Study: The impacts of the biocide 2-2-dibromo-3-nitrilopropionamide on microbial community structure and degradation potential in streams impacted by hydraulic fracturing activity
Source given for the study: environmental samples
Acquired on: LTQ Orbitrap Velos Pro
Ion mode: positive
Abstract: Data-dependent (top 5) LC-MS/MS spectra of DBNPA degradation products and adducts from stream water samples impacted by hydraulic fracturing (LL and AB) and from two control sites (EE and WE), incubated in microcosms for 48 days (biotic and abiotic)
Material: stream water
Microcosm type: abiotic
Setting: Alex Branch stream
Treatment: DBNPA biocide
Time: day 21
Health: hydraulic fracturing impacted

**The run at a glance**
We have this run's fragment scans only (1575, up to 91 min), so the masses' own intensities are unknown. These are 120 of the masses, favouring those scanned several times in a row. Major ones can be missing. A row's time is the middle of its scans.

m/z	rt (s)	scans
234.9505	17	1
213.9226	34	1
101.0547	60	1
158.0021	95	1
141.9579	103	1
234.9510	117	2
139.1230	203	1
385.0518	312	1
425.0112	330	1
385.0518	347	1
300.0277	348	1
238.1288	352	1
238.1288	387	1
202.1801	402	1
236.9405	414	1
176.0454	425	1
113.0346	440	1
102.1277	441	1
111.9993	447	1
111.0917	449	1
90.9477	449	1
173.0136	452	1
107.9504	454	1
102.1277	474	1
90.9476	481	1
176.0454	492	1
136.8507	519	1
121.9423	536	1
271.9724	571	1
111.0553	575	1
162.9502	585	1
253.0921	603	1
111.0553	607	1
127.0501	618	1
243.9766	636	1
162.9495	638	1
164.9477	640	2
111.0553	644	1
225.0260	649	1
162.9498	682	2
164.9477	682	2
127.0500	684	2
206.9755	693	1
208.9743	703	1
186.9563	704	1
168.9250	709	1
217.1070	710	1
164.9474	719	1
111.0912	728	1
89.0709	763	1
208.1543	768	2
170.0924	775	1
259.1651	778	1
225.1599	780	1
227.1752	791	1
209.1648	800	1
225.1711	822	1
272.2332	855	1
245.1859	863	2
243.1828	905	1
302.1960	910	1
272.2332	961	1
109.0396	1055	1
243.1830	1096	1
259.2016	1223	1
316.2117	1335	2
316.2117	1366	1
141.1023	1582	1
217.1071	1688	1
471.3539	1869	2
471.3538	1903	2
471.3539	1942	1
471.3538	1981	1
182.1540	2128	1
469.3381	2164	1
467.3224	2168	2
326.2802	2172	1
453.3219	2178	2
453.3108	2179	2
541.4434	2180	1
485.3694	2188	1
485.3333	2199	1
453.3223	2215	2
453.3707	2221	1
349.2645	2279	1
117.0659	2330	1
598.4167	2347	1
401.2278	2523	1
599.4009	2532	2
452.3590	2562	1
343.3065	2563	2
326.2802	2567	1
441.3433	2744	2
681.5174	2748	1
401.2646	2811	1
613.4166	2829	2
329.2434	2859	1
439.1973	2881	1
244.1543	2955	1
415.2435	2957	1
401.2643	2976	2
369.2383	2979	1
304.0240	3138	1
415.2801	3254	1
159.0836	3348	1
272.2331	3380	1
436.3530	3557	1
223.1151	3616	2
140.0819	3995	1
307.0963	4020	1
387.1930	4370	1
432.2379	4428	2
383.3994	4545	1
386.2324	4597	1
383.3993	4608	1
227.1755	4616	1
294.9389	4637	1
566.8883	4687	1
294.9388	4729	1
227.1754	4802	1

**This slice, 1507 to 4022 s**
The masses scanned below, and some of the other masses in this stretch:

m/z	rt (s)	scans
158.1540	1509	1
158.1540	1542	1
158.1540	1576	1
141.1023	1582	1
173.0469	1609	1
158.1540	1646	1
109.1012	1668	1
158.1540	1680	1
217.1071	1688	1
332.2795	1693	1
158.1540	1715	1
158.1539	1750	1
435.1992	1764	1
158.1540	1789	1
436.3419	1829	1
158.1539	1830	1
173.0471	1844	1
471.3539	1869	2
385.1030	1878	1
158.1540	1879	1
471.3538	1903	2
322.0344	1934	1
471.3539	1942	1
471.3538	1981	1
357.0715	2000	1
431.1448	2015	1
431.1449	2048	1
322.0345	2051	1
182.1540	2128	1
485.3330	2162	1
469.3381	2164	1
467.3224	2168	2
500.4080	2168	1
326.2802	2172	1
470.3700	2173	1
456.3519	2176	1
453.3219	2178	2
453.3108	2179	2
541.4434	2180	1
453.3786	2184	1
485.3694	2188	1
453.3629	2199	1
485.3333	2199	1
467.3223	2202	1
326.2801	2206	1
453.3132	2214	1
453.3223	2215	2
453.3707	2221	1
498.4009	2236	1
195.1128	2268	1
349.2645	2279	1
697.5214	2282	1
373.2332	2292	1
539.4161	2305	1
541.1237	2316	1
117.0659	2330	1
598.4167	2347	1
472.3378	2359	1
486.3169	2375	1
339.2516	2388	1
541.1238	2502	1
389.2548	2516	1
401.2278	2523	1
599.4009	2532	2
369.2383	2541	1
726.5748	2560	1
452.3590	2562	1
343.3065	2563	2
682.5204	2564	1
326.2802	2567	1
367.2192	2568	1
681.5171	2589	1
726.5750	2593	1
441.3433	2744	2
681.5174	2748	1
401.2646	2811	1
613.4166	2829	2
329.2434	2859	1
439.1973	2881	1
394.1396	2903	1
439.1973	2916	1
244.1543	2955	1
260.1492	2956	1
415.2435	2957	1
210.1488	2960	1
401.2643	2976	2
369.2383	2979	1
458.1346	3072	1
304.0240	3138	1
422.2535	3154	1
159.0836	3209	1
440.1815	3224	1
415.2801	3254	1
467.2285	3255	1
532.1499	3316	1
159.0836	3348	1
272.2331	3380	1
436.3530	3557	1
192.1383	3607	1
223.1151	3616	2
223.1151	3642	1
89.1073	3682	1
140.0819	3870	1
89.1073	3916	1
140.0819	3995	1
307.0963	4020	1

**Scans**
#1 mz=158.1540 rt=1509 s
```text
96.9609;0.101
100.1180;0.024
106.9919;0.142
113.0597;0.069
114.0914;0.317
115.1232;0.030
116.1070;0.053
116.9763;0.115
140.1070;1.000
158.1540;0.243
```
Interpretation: C9H20NO+; most likely C9H19NO as [M+H]+. No structure assigned. Some main peaks are unassigned, so the spectrum may be mixed.

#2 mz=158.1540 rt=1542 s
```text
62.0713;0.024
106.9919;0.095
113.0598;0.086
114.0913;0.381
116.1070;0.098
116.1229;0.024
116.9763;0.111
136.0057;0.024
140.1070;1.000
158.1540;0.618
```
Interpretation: C9H20NO+; most likely C9H19NO as [M+H]+. No structure assigned. Some main peaks are unassigned, so the spectrum may be mixed.

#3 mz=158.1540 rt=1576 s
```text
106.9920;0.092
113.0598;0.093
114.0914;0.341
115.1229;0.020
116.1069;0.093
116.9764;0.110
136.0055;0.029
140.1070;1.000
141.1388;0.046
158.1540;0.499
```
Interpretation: C9H20NO+; most likely C9H19NO as [M+H]+. No structure assigned. Some main peaks are unassigned, so the spectrum may be mixed.

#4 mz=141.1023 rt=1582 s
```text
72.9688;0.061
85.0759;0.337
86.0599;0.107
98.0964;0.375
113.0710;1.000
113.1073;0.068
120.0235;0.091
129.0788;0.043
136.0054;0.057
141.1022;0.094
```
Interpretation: C7H13N2O+; most likely C7H12N2O as [M+H]+. No structure assigned.
Assigned peaks: 141.1022: C7H13N2O+ precursor; 113.1073: C6H13N2+ (CO lost); 113.0710: C5H9N2O+ (C2H4 lost); 98.0964: C6H12N+ (HNCO lost); 86.0599: C4H8NO+ (C3H5N lost); 85.0759: C4H9N2+ (C3H4O lost)

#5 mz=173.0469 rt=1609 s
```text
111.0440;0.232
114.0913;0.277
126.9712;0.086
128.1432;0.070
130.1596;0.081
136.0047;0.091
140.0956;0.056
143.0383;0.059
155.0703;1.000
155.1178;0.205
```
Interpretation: No annotation.

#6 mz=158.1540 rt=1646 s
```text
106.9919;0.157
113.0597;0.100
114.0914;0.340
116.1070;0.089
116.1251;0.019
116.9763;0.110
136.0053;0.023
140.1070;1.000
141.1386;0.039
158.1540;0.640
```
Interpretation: C9H20NO+; most likely C9H19NO as [M+H]+. No structure assigned. Some main peaks are unassigned, so the spectrum may be mixed.

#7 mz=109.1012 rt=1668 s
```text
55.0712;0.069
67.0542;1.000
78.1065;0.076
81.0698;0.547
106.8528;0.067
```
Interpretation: The ion is C8H13+.
Assigned peaks: 81.0698: C6H9+ (C2H4 lost); 67.0542: C5H7+ (C3H6 lost)

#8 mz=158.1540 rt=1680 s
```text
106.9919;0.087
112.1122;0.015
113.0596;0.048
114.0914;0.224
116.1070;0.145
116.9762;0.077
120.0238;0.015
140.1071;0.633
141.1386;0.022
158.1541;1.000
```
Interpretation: C9H20NO+; most likely C9H19NO as [M+H]+. No structure assigned.

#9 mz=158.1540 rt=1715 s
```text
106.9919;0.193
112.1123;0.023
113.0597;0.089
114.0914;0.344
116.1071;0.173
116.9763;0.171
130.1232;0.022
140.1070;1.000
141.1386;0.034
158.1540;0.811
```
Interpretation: C9H20NO+; most likely C9H19NO as [M+H]+. No structure assigned. Some main peaks are unassigned, so the spectrum may be mixed.

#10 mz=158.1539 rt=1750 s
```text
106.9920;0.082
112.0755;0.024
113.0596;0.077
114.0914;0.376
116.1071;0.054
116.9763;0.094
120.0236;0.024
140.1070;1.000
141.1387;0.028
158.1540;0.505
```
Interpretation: C9H20NO+; most likely C9H19NO as [M+H]+. No structure assigned. Some main peaks are unassigned, so the spectrum may be mixed.

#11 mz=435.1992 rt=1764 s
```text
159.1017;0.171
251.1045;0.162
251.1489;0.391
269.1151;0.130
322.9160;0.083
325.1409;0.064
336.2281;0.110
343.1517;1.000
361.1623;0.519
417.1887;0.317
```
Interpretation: Formula candidates: C21H32NaO8+ 0.65. If right, neutral C21H32O8, [M+Na]+. If C21H32NaO8+: assigned product ions: 417.1887 C21H30NaO7+, 269.1151 C15H18NaO3+, 251.1489 C11H23O6+, 159.1017 C8H15O3+. Mass differences fit H2O to 417.1887.

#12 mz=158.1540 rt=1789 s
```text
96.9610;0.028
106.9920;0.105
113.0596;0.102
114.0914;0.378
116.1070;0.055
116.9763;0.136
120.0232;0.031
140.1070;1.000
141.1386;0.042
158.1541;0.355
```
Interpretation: C9H20NO+; most likely C9H19NO as [M+H]+. No structure assigned. Some main peaks are unassigned, so the spectrum may be mixed.

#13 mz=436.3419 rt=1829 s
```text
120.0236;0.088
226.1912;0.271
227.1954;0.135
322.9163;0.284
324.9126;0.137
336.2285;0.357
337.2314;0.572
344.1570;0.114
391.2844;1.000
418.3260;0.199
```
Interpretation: Best ion formula, uncertain: C26H46NO4+.
Assigned peaks: 391.2844: C24H39O4+ (C2H7N lost); 336.2285: C20H32O4+•

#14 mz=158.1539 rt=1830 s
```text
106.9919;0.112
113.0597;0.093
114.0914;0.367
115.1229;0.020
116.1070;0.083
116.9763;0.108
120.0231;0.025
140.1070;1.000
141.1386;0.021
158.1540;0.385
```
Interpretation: C9H20NO+; most likely C9H19NO as [M+H]+. No structure assigned. Some main peaks are unassigned, so the spectrum may be mixed.

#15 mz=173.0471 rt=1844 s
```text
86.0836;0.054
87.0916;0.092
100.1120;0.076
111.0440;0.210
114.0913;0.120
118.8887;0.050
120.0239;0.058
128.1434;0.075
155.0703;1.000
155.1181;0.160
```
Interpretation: Unknown.

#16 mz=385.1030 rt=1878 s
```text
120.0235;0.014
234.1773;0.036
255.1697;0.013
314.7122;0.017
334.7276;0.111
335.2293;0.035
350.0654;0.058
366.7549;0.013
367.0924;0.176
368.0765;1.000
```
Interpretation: Best ion formula, uncertain: C19H17N2O7+.
Assigned peaks: 368.0765: C19H14NO7+ (NH3 lost); 367.0924: C19H15N2O6+ (H2O lost); 350.0654: C19H12NO6+ (H2O + NH3 lost)
Ranked candidates for C19H16N2O7 [M+H]+: NC(=O)C1=C(O)C2(O)C(=O)c3c(cc4cccc(O)c4c3O)CC2C(N)C1=O 0.48; something else 0.52

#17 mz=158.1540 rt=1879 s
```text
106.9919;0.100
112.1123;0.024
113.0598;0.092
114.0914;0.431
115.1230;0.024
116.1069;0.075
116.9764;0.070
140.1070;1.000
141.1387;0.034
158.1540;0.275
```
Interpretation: C9H20NO+; most likely C9H19NO as [M+H]+. No structure assigned. Some main peaks are unassigned, so the spectrum may be mixed.

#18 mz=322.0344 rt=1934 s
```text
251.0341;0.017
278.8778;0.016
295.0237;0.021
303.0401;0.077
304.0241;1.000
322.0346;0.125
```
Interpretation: Formula candidates: C9H12N3O8S+ 0.14; C12H13NNaO6S+ 0.09. Mass differences fit H2O to 304.0241.

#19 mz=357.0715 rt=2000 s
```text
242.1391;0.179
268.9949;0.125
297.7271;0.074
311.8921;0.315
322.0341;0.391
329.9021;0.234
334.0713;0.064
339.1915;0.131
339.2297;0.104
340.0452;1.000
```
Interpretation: Mass differences fit NH3 to 340.0452, H2O + NH3 to 322.0341.

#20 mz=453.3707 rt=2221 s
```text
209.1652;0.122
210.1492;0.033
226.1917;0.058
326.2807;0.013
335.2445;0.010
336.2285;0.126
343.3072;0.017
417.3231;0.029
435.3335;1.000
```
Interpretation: Formula candidates: C26H49N2O4+ 0.10.

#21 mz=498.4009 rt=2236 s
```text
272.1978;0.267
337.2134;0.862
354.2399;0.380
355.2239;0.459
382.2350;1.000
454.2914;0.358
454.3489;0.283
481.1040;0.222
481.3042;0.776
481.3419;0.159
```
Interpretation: Best ion formula, uncertain: C26H52N5O4+. A better scan would help confirm this. Some main peaks are unassigned, so the spectrum may be mixed.

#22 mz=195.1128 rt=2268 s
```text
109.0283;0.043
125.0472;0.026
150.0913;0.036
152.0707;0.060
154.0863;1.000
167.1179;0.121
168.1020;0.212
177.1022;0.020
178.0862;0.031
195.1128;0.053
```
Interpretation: The ion is C10H15N2O2+.
Assigned peaks: 195.1128: C10H15N2O2+ precursor; 168.1020: C9H14NO2+ (HCN lost); 167.1179: C9H15N2O+ (CO lost); 154.0863: C8H12NO2+ (C2H3N lost); 152.0707: C8H10NO2+ (C2H5N lost); 109.0283: C6H5O2+ (C4H10N2 lost)

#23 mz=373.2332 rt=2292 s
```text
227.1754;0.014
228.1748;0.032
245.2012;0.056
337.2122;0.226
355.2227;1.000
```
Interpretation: C18H33N2O6+; most likely C18H32N2O6 as [M+H]+. No structure assigned.
Assigned peaks: 355.2227: C18H31N2O5+ (H2O lost); 337.2122: C18H29N2O4+ (2 H2O lost); 245.2012: C16H25N2+
Ranked candidates for C18H32N2O6 [M+H]+: O=C(O)CCCCC(=O)NCCCCCCNC(=O)CCCCC(=O)O 0.23; O=C(O)CCCCCNC(=O)CCCCCNC(=O)CCCCC(=O)O (in silico) 0.13; something else 0.64

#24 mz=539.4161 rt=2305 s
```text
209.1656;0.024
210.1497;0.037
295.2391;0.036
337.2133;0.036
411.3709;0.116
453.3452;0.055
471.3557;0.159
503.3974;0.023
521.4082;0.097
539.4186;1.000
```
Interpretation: C29H55N4O5+; most likely C29H54N4O5 as [M+H]+. No structure assigned.
Assigned peaks: 539.4186: C29H55N4O5+ precursor; 521.4082: C29H53N4O4+ (H2O lost); 503.3974: C29H51N4O3+ (2 H2O lost); 471.3557: C24H47N4O5+ (C5H8 lost); 337.2133: C18H29N2O4+; 295.2391: C17H31N2O2+; 210.1497: C12H20NO2+; 209.1656: C12H21N2O+

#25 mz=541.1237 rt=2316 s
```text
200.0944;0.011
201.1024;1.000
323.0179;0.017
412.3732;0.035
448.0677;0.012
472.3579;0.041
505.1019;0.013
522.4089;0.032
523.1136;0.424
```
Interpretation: Formula candidates: C29H21N2O9+ 0.30. Mass differences fit H2O to 523.1136.

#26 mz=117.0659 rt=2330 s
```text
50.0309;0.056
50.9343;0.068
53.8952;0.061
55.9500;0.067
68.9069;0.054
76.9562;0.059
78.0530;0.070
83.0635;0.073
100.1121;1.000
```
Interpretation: C4H9N2O2+; most likely C4H8N2O2 as [M+H]+. No structure assigned. Some main peaks are unassigned, so the spectrum may be mixed.

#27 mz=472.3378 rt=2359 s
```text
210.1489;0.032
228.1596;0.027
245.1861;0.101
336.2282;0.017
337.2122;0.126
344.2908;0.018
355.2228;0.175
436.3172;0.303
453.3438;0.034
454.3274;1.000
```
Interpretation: C24H46N3O6+; most likely C24H45N3O6 as [M+H]+. No structure assigned.
Assigned peaks: 454.3274: C24H44N3O5+ (H2O lost); 436.3172: C24H42N3O4+ (2 H2O lost); 355.2228: C18H31N2O5+ (C6H15NO lost); 245.1861: C12H25N2O3+

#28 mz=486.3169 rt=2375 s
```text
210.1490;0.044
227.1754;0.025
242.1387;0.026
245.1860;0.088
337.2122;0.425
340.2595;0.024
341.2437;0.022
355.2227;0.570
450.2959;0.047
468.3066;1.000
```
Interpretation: C24H44N3O7+; most likely C24H43N3O7 as [M+H]+. No structure assigned.
Assigned peaks: 468.3066: C24H42N3O6+ (H2O lost); 450.2959: C24H40N3O5+ (2 H2O lost); 355.2227: C18H31N2O5+ (C6H13NO2 lost); 337.2122: C18H29N2O4+ (C6H15NO3 lost); 245.1860: C12H25N2O3+; 210.1490: C12H20NO2+
Ranked candidates for C24H43N3O7 [M+H]+: O=C(O)CCCCCNC(=O)CCCCCNC(=O)CCCCCNC(=O)CCCCC(=O)O 0.37; something else 0.63

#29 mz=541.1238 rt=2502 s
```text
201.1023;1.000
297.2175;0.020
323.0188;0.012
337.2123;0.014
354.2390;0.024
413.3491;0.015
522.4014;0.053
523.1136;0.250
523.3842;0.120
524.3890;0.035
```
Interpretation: Formula candidates: C29H21N2O9+ 0.65. If right, neutral C29H20N2O9, [M+H]+. Mass differences fit H2O to 523.1136.

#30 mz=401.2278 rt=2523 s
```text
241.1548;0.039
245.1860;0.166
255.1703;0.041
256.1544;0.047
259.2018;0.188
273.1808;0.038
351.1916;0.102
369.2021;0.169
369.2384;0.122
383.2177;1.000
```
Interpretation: C19H33N2O7+; most likely C19H32N2O7 as [M+H]+. No structure assigned.
Assigned peaks: 383.2177: C19H31N2O6+ (H2O lost); 369.2021: C18H29N2O6+ (CH4O lost); 351.1916: C18H27N2O5+; 259.2018: C13H27N2O3+ (C6H6O4 lost); 256.1544: C13H22NO4+ (C6H11NO3 lost); 255.1703: C13H23N2O3+ (C6H10O4 lost); 245.1860: C12H25N2O3+ (C7H8O4 lost)

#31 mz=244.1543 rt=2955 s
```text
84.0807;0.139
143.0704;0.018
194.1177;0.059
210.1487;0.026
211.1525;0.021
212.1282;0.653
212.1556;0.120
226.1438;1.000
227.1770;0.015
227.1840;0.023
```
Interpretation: The ion is C12H22NO4+.
Assigned peaks: 226.1438: C12H20NO3+ (H2O lost); 212.1282: C11H18NO3+ (CH4O lost); 194.1177: C11H16NO2+; 84.0807: C5H10N+ (C7H12O4 lost)

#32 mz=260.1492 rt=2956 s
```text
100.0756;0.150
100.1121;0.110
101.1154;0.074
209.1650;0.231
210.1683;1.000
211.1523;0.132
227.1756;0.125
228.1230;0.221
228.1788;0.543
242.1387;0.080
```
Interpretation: Mass differences fit CH4O to 228.1230. By mass alone: 100.1121 C6H14N+.

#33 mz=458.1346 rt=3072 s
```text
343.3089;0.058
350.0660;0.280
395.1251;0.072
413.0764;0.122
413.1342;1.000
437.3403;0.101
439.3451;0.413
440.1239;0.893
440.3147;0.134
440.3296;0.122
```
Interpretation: Mass differences fit H2O to 440.1239, C2H7N to 413.0764.

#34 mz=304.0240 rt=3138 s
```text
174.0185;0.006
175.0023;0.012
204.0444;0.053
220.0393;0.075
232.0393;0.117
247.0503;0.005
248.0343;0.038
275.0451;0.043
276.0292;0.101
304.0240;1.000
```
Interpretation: Reads as metal adduct ion.

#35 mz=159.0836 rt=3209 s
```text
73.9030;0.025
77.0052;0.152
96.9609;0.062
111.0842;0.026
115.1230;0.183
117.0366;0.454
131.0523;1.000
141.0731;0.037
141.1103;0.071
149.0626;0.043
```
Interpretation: C8H15OS+; most likely C8H14OS as [M+H]+. No structure assigned.
Assigned peaks: 131.0523: C6H11OS+ (C2H4 lost); 117.0366: C5H9OS+ (C3H6 lost); 77.0052: C2H5OS+ (C6H10 lost)

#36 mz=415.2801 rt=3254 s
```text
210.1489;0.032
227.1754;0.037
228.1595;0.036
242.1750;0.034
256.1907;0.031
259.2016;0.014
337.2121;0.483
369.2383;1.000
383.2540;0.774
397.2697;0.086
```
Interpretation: C21H39N2O6+; most likely C21H38N2O6 as [M+H]+. No structure assigned. Class: Fatty Acyls.
Assigned peaks: 397.2697: C21H37N2O5+ (H2O lost); 383.2540: C20H35N2O5+ (CH4O lost); 369.2383: C19H33N2O5+ (C2H6O lost); 337.2121: C18H29N2O4+

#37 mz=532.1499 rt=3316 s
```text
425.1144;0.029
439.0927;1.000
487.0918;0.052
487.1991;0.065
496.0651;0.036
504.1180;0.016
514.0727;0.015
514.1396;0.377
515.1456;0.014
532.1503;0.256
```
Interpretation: C31H22N3O6+; most likely C31H21N3O6 as [M+H]+. No structure assigned.
Assigned peaks: 532.1503: C31H22N3O6+ precursor; 514.1396: C31H20N3O5+ (H2O lost); 487.0918: C29H15N2O6+ (C2H7N lost); 439.0927: C25H15N2O6+ (C6H7N lost)
Ranked candidates for C31H21N3O6 [M+H]+: O=C(O)c1ccccc1C(=O)c1ccc(O)c(N=Nc2c(O)c(C(=O)Nc3ccccc3)cc3ccccc23)c1 0.28; something else 0.72

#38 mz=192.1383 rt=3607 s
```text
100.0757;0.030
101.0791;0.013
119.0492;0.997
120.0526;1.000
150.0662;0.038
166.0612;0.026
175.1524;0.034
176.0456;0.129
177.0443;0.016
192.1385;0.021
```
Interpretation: Best ion formula, uncertain: C12H18NO+. This ion alone may not settle the call. Some main peaks are unassigned, so the spectrum may be mixed.

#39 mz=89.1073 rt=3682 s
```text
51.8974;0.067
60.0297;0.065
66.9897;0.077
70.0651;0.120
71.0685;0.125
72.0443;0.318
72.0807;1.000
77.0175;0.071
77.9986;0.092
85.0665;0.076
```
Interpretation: Tentatively Putrescine, NCCCCN (C4H12N2, [M+H]+). Class: Organonitrogen compounds.
Assigned peaks: 72.0807: C4H10N+ (NH3 lost)
Ranked candidates for C4H12N2 [M+H]+: Putrescine, NCCCCN 0.58; something else 0.42

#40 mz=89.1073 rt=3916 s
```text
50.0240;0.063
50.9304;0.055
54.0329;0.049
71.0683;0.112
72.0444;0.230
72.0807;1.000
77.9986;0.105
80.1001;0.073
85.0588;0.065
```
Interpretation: Tentatively Putrescine, NCCCCN (C4H12N2, [M+H]+).
Assigned peaks: 72.0807: C4H10N+ (NH3 lost)
Ranked candidates for C4H12N2 [M+H]+: Putrescine, NCCCCN 0.59; something else 0.41

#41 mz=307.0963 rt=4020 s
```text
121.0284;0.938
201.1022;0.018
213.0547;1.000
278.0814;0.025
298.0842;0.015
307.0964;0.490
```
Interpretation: C19H15O4+; most likely C19H14O4 as [M+H]+. No structure assigned.
Assigned peaks: 307.0964: C19H15O4+ precursor; 213.0547: C13H9O3+ (C6H6O lost); 121.0284: C7H5O2+ (C12H10O2 lost)

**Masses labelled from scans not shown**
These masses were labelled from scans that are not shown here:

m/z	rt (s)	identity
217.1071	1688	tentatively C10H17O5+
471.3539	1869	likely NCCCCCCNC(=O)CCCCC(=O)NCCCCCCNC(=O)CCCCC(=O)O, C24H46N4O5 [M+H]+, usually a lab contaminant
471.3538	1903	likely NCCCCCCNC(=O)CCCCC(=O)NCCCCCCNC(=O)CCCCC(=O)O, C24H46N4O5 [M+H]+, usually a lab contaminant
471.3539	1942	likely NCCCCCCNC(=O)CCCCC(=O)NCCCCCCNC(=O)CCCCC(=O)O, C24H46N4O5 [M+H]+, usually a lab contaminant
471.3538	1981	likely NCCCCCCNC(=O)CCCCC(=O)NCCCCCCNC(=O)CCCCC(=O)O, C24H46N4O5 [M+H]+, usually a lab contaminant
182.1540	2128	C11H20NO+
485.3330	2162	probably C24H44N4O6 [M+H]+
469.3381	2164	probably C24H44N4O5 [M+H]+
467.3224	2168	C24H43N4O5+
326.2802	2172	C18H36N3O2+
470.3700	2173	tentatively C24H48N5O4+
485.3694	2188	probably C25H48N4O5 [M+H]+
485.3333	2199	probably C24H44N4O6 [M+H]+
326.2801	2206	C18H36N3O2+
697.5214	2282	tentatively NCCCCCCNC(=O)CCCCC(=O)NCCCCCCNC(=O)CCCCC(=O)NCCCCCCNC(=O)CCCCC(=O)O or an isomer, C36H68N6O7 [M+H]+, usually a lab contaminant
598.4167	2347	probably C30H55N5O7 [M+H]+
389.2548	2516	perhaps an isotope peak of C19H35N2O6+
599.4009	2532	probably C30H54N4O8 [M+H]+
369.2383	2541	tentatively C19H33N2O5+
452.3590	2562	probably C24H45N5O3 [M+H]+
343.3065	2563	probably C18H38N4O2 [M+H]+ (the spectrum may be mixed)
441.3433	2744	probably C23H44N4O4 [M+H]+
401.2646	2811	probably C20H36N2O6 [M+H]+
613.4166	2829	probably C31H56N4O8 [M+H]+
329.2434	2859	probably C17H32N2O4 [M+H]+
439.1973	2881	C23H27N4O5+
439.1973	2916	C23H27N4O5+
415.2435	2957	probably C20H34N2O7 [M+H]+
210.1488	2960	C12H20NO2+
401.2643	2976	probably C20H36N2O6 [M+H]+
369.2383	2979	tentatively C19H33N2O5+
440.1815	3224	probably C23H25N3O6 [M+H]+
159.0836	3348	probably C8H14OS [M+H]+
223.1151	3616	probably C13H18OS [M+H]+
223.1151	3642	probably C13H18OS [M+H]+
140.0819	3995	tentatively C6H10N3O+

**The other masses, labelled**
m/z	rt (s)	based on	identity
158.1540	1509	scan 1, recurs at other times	probably C9H19NO [M+H]+ (the spectrum may be mixed) (perhaps background, or a peak's tail)
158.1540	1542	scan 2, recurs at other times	probably C9H19NO [M+H]+ (the spectrum may be mixed) (perhaps background, or a peak's tail)
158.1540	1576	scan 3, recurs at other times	probably C9H19NO [M+H]+ (the spectrum may be mixed) (perhaps background, or a peak's tail)
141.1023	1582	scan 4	probably C7H12N2O [M+H]+
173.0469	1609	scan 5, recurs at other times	unlabelled (perhaps background, or a peak's tail)
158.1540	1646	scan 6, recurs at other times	probably C9H19NO [M+H]+ (the spectrum may be mixed) (perhaps background, or a peak's tail)
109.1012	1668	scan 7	C8H13+
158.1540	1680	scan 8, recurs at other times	probably C9H19NO [M+H]+ (perhaps background, or a peak's tail)
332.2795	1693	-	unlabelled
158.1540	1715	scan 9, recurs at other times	probably C9H19NO [M+H]+ (the spectrum may be mixed) (perhaps background, or a peak's tail)
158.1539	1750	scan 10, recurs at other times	probably C9H19NO [M+H]+ (the spectrum may be mixed) (perhaps background, or a peak's tail)
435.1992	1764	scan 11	unlabelled
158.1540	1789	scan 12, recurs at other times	probably C9H19NO [M+H]+ (the spectrum may be mixed) (perhaps background, or a peak's tail)
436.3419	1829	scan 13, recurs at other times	tentatively C26H46NO4+ (perhaps background, or a peak's tail)
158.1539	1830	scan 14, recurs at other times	probably C9H19NO [M+H]+ (the spectrum may be mixed) (perhaps background, or a peak's tail)
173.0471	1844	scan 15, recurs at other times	unlabelled (perhaps background, or a peak's tail)
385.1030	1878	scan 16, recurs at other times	tentatively C19H17N2O7+ (perhaps background, or a peak's tail)
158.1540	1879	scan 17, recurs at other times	probably C9H19NO [M+H]+ (the spectrum may be mixed) (perhaps background, or a peak's tail)
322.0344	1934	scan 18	unlabelled
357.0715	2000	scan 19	unlabelled
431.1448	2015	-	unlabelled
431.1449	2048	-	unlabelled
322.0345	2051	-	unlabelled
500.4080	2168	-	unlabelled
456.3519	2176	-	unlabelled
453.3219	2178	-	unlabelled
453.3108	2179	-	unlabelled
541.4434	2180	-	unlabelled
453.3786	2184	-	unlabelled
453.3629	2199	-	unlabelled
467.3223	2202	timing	probably [M+H-H2O]+ of the molecule that gives 485.3333 (C24H44N4O6)
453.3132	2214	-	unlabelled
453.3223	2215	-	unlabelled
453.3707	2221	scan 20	unlabelled
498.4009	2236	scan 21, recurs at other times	tentatively C26H52N5O4+ (the spectrum may be mixed) (perhaps background, or a peak's tail)
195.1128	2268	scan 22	C10H15N2O2+
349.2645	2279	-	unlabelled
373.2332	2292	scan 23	probably C18H32N2O6 [M+H]+
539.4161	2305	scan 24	probably C29H54N4O5 [M+H]+
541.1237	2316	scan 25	unlabelled
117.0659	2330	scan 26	probably C4H8N2O2 [M+H]+ (the spectrum may be mixed)
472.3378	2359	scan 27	probably C24H45N3O6 [M+H]+
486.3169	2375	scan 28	probably C24H43N3O7 [M+H]+
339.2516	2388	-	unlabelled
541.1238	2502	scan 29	unlabelled
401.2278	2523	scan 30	probably C19H32N2O7 [M+H]+
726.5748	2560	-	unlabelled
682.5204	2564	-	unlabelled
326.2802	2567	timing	probably [M+H-NH3]+ of the molecule that gives 343.3065 (C18H38N4O2)
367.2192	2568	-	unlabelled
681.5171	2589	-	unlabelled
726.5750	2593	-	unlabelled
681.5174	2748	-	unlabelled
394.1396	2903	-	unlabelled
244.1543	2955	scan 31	C12H22NO4+
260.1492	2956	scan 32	unlabelled
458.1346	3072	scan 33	unlabelled
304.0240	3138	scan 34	probably a metal adduct ion
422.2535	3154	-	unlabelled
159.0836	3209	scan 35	probably C8H14OS [M+H]+
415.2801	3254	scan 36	probably C21H38N2O6 [M+H]+
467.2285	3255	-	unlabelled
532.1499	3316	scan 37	probably C31H21N3O6 [M+H]+
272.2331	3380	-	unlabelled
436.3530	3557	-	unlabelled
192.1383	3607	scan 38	tentatively C12H18NO+ (the spectrum may be mixed)
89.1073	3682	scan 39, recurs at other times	tentatively Putrescine, C4H12N2 [M+H]+ (perhaps background, or a peak's tail)
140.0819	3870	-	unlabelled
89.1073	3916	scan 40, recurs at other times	tentatively Putrescine, C4H12N2 [M+H]+ (perhaps background, or a peak's tail)
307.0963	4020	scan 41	probably C19H14O4 [M+H]+

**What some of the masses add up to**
- At 2199 s, 2 masses probably come from one molecule, C24H44N4O6: 485.3333 [M+H]+ and 467.3223 [M+H-H2O]+.
- At 2563 s, 2 masses probably come from one molecule, C18H38N4O2: 343.3065 [M+H]+ and 326.2802 [M+H-NH3]+.